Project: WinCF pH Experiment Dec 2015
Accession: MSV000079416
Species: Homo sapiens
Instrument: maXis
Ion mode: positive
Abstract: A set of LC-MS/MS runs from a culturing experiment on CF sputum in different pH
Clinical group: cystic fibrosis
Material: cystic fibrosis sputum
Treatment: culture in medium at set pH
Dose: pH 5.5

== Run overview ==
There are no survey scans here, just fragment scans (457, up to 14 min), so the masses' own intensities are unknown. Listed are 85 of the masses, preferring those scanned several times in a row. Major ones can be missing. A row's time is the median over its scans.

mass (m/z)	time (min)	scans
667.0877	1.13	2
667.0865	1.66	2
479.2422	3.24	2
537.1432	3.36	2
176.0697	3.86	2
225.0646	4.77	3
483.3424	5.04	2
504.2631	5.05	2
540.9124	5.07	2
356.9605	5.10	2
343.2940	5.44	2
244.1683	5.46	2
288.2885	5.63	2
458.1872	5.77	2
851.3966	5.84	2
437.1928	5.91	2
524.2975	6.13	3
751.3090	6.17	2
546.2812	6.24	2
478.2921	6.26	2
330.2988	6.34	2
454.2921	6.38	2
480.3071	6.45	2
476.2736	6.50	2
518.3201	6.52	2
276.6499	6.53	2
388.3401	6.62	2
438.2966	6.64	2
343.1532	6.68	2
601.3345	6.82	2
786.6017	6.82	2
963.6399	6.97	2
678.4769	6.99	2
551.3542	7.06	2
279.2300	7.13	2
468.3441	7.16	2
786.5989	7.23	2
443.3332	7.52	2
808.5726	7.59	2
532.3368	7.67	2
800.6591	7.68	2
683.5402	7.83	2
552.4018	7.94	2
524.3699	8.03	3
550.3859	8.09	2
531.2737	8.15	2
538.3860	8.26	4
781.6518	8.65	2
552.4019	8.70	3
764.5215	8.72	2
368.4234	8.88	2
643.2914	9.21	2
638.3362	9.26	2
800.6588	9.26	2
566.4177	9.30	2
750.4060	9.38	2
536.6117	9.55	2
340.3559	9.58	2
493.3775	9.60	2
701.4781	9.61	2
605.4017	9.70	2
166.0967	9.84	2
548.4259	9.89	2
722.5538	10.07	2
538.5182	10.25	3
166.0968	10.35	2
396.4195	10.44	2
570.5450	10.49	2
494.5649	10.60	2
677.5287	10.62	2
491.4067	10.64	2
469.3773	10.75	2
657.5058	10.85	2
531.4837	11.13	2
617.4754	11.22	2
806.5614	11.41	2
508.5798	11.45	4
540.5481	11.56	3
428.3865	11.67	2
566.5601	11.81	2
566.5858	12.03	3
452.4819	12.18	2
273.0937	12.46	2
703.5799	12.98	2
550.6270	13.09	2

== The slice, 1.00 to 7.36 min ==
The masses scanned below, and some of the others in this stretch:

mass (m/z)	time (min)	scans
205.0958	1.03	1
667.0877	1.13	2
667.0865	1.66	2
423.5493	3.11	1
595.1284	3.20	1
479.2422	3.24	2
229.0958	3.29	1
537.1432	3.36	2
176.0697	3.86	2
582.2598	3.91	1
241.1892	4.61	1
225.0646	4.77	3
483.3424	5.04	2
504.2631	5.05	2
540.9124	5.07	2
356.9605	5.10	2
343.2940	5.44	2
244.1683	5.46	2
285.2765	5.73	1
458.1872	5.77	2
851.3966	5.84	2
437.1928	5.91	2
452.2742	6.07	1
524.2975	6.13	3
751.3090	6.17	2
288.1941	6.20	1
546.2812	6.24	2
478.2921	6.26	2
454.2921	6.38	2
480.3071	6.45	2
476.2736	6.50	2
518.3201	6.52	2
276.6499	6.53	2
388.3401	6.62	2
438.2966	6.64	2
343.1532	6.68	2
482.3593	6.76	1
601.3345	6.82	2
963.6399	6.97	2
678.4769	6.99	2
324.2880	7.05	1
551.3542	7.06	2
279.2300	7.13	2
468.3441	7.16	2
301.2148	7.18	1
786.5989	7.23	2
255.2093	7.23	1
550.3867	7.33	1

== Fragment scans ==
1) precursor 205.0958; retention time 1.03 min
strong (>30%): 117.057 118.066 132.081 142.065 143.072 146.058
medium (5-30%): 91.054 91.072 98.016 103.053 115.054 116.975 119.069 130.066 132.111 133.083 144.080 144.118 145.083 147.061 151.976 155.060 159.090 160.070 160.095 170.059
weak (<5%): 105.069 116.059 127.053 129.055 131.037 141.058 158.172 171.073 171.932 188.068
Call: [M+H]+ of C11H12N2O2. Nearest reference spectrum Tryptophan, NC(Cc1c[nH]c2ccccc12)C(=O)O; the fit is partial, so an isomer is as likely. Class: Indoles and derivatives.
Peak assignments: 170.059 = C11H8NO+ | 159.090 = C10H11N2+ | 155.060 = C10H7N2+ | 146.058 = C9H8NO+ | 144.080 = C10H10N+ | 143.072 = C10H9N+• | 142.065 = C10H8N+ | 132.081 = C9H10N+ | 127.053 = C10H7+ | 118.066 = C8H8N+ | 117.057 = C8H7N+• | 115.054 = C9H7+ | 105.069 = C8H9+ | 103.053 = C8H7+ | 91.054 = C7H7+

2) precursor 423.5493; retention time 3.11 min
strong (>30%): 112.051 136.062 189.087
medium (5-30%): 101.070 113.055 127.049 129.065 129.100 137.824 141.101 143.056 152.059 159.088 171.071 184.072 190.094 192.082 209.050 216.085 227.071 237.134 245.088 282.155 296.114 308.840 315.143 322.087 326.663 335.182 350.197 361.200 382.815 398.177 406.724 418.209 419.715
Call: Small ions: 129.065 C5H9N2O2+, 101.070 C4H9N2O+. No formula scored well. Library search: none.

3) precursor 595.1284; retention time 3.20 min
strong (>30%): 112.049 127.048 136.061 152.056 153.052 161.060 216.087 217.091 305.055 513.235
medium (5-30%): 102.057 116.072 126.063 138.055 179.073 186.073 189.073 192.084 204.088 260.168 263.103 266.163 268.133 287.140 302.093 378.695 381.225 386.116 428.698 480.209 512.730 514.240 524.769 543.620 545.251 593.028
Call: Small ions: 138.055 C7H8NO2+, 112.049 C4H6N3O+. No formula scored well. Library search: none.

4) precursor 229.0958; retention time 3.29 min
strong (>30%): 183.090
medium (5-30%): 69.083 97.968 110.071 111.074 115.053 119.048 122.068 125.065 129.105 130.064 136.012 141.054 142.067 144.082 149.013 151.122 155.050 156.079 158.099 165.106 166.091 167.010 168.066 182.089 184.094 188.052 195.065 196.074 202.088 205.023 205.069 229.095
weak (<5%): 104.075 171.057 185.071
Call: Likely formula C13H12N2O2 ([M+H]+, ion C13H13N2O2+). Confidence 0.93.
Peak assignments: 229.095 = precursor | 185.071 = C11H9N2O+ | 183.090 = C12H11N2+ | 156.079 = C11H10N+ | 155.050 = C11H7O+ | 130.064 = C9H8N+ | 119.048 = C8H7O+ | 115.053 = C9H7+

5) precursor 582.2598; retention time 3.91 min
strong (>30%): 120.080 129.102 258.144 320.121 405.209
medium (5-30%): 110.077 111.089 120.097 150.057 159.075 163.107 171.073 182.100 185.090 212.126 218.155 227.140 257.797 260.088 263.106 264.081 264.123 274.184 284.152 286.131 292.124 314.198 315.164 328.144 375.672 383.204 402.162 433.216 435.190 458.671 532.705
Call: Small ions: 159.075 C6H11N2O3+, 120.080 C8H10N+. No formula scored well. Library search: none.

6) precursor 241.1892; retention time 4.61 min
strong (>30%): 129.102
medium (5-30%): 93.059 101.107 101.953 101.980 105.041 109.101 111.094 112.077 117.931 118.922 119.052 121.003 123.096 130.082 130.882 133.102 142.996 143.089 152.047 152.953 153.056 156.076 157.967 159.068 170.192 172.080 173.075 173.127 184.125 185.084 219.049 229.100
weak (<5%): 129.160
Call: Likely formula C13H24N2O2 ([M+H]+, ion C13H25N2O2+). Some main peaks are unassigned, so the spectrum may be mixed.

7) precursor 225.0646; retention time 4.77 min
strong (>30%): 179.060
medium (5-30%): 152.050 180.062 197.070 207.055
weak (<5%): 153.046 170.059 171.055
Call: Putatively phenazine-1-carboxylic acid (C13H8N2O2, [M+H]+): O=C(O)c1cccc2nc3ccccc3nc12. (Organoheterocyclic compounds > Diazanaphthalenes).
Peak assignments: 207.055 = C13H7N2O+ | 197.070 = C12H9N2O+ | 179.060 = C12H7N2+ | 171.055 = C10H7N2O+ | 170.059 = C11H8NO+ | 152.050 = C11H6N+

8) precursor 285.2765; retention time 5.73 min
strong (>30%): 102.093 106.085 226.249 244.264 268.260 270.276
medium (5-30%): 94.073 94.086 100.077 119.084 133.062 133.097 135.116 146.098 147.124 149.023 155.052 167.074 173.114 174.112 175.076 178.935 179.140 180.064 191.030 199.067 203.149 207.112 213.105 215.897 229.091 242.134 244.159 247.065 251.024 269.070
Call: No formula scored well. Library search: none.

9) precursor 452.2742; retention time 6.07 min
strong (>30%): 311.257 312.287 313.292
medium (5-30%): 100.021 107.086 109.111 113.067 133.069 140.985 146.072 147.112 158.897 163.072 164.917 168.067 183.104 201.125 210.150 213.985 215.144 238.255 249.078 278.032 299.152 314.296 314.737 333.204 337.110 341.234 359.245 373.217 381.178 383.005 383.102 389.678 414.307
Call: [M+H]+ of LPE 16:1, C21H42NO7P (rule-based lipid annotation). Double-bond position and branching are not determined.
Peak assignments: 333.204 = C20H29O4+ | 312.287 = C19H38NO2+ | 311.257 = C19H35O3+ | 107.086 = C8H11+

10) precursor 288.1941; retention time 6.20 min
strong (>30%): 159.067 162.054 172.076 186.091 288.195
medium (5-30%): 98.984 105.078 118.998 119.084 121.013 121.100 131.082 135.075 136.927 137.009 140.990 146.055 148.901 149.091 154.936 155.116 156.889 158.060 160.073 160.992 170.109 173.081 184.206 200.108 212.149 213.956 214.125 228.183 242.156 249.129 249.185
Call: Ion formula C18H26NO2+; adduct and structure open. Confidence 0.98. Class: Quinolines and derivatives.
Peak assignments: 288.195 = precursor | 249.185 = C16H25O2+ | 186.091 = C12H12NO+ | 172.076 = C11H10NO+ | 162.054 = C9H8NO2+ | 159.067 = C10H9NO+• | 158.060 = C10H8NO+ | 121.100 = C9H13+ | 119.084 = C9H11+

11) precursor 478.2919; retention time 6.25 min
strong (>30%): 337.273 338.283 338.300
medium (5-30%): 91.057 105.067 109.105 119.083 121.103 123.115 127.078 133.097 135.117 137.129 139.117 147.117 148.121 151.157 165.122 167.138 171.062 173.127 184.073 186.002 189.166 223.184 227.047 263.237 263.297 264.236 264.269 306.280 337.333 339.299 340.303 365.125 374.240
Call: Ion formula C23H45NO7P+; adduct and structure open. Confidence 0.92. Class: Glycerophospholipids.
Peak assignments: 338.283 = C17H41NO3P+ | 337.273 = C21H37O3+ | 306.280 = C20H36NO+ | 264.269 = C18H34N+ | 263.237 = C18H31O+ | 227.047 = C10H12O4P+ | 184.073 = C5H15NO4P+ | 147.117 = C11H15+ | 135.117 = C10H15+

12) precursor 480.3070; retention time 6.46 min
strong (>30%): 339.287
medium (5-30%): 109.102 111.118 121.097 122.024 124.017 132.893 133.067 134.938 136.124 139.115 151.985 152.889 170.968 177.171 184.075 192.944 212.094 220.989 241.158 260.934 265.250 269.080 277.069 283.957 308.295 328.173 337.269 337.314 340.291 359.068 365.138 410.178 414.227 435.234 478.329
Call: Ion formula C23H47NO7P+; adduct and structure open. Confidence 0.91. Class: Glycerophospholipids.
Peak assignments: 339.287 = C21H39O3+ | 308.295 = C20H38NO+ | 265.250 = C18H33O+ | 241.158 = C17H21O+ | 184.075 = C12H10NO+ | 170.968 = C2H4O7P+ | 122.024 = C6H4NO2+

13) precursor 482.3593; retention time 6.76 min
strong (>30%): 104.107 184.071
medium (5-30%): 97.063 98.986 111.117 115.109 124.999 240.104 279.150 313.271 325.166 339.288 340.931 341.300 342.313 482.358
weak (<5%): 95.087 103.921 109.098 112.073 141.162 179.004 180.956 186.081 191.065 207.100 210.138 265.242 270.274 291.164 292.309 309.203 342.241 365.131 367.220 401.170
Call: Best ion formula, uncertain: C24H53NO6P+. Another ion of the same compound would help confirm this. Confidence 0.65.
Peak assignments: 482.358 = precursor | 342.241 = C15H37NO5P+ | 339.288 = C21H39O3+ | 313.271 = C19H37O3+ | 207.100 = C12H15O3+ | 141.162 = C10H21+ | 124.999 = C2H6O4P+ | 111.117 = C8H15+ | 104.107 = C5H14NO+

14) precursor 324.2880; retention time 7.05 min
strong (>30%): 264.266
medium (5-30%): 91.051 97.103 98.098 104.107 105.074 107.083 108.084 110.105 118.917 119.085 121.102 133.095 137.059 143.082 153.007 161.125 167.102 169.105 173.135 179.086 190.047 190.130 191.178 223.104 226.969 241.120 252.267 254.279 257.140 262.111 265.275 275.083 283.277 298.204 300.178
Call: Ion formula C20H38NO2+; adduct and structure open. Confidence 0.97.
Peak assignments: 264.266 = C18H34N+ | 252.267 = C17H34N+ | 191.178 = C14H23+ | 137.059 = C8H9O2+ | 119.085 = C9H11+ | 104.107 = C5H14NO+

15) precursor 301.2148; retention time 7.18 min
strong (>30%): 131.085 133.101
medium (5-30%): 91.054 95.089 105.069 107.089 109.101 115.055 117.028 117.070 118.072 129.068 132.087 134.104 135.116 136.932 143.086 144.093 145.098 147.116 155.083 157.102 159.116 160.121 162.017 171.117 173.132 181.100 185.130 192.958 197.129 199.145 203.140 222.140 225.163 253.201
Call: Ion formula C20H29O2+; adduct and structure open. Confidence 1.00.
Peak assignments: 225.163 = C17H21+ | 173.132 = C13H17+ | 171.117 = C13H15+ | 159.116 = C12H15+ | 147.116 = C11H15+ | 144.093 = C11H12+• | 135.116 = C10H15+ | 133.101 = C10H13+ | 131.085 = C10H11+ | 129.068 = C10H9+ | 117.070 = C9H9+ | 109.101 = C8H13+ | 105.069 = C8H9+ | 91.054 = C7H7+

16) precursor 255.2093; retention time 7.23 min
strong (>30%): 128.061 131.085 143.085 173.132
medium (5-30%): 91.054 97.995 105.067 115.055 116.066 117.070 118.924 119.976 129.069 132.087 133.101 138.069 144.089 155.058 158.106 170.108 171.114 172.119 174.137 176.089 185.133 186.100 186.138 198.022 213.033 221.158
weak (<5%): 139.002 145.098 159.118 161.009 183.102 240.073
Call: Ion formula C19H27+; adduct and structure open. Confidence 0.99.
Peak assignments: 185.133 = C14H17+ | 173.132 = C13H17+ | 143.085 = C11H11+ | 133.101 = C10H13+ | 131.085 = C10H11+ | 129.069 = C10H9+ | 128.061 = C10H8+• | 117.070 = C9H9+ | 115.055 = C9H7+ | 91.054 = C7H7+
Structure candidates, most likely first: 18-Norabieta-8,11,13-trien-4-ol, CC(C)c1ccc2c(c1)CCC1C(C)(O)CCCC21C as [M+H-H2O]+, p=30% | CC1=CCCC2(C)c3ccc(C(C)C)cc3CCC12 as [M+H]+ (in silico), p=6% | CC1=CCC2(C)c3ccc(C(C)C)cc3CCC2C1 as [M+H]+, p=4% | none of these, p=60%

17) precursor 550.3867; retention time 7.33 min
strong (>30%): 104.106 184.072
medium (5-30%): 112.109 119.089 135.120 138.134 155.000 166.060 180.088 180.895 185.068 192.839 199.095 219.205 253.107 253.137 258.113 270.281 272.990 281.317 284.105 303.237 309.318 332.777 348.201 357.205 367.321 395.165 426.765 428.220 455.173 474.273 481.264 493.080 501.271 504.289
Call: [M+H]+ of LPC 20:1, C28H56NO7P (rule-based lipid annotation).
Peak assignments: 367.321 = C23H43O3+ | 199.095 = C10H15O4+ | 184.072 = C5H15NO4P+ | 104.106 = C5H14NO+

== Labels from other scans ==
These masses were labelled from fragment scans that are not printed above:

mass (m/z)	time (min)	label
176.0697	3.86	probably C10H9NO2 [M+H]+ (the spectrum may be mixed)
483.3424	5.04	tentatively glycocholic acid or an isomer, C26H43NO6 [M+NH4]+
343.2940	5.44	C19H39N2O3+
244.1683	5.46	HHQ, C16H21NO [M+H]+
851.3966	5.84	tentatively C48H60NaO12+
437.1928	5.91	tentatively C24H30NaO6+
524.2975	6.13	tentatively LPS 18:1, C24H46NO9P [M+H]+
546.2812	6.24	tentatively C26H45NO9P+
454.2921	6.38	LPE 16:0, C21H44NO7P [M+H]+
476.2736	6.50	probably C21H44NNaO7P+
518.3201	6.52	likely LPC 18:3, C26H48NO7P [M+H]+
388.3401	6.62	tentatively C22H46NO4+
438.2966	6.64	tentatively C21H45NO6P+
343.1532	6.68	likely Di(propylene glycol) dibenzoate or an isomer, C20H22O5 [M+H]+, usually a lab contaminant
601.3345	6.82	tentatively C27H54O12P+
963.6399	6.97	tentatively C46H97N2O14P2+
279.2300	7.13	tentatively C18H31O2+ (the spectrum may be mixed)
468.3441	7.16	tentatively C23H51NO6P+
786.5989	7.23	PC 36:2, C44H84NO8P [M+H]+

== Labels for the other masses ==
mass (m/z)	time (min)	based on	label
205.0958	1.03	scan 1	tentatively Tryptophan or an isomer, C11H12N2O2 [M+H]+
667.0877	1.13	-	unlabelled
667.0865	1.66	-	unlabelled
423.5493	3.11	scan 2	unlabelled
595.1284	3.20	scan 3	unlabelled
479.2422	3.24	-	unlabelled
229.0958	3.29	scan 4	probably C13H12N2O2 [M+H]+
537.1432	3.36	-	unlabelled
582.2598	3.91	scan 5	unlabelled
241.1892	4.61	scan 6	probably C13H24N2O2 [M+H]+ (the spectrum may be mixed)
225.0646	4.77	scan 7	putatively phenazine-1-carboxylic acid, C13H8N2O2 [M+H]+
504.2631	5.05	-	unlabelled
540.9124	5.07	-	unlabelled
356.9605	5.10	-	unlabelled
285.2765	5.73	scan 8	unlabelled
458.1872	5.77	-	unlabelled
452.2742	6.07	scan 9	LPE 16:1, C21H42NO7P [M+H]+
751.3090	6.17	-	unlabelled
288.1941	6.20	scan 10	C18H26NO2+
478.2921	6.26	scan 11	C23H45NO7P+
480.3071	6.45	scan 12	C23H47NO7P+
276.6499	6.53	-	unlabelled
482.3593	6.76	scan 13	tentatively C24H53NO6P+
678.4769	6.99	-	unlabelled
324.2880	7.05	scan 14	C20H38NO2+
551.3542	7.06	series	probably an ethoxylated polymer, one of a series 44.026 Da apart in neutral mass
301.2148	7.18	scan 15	C20H29O2+
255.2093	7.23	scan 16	C19H27+
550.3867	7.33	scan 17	LPC 20:1, C28H56NO7P [M+H]+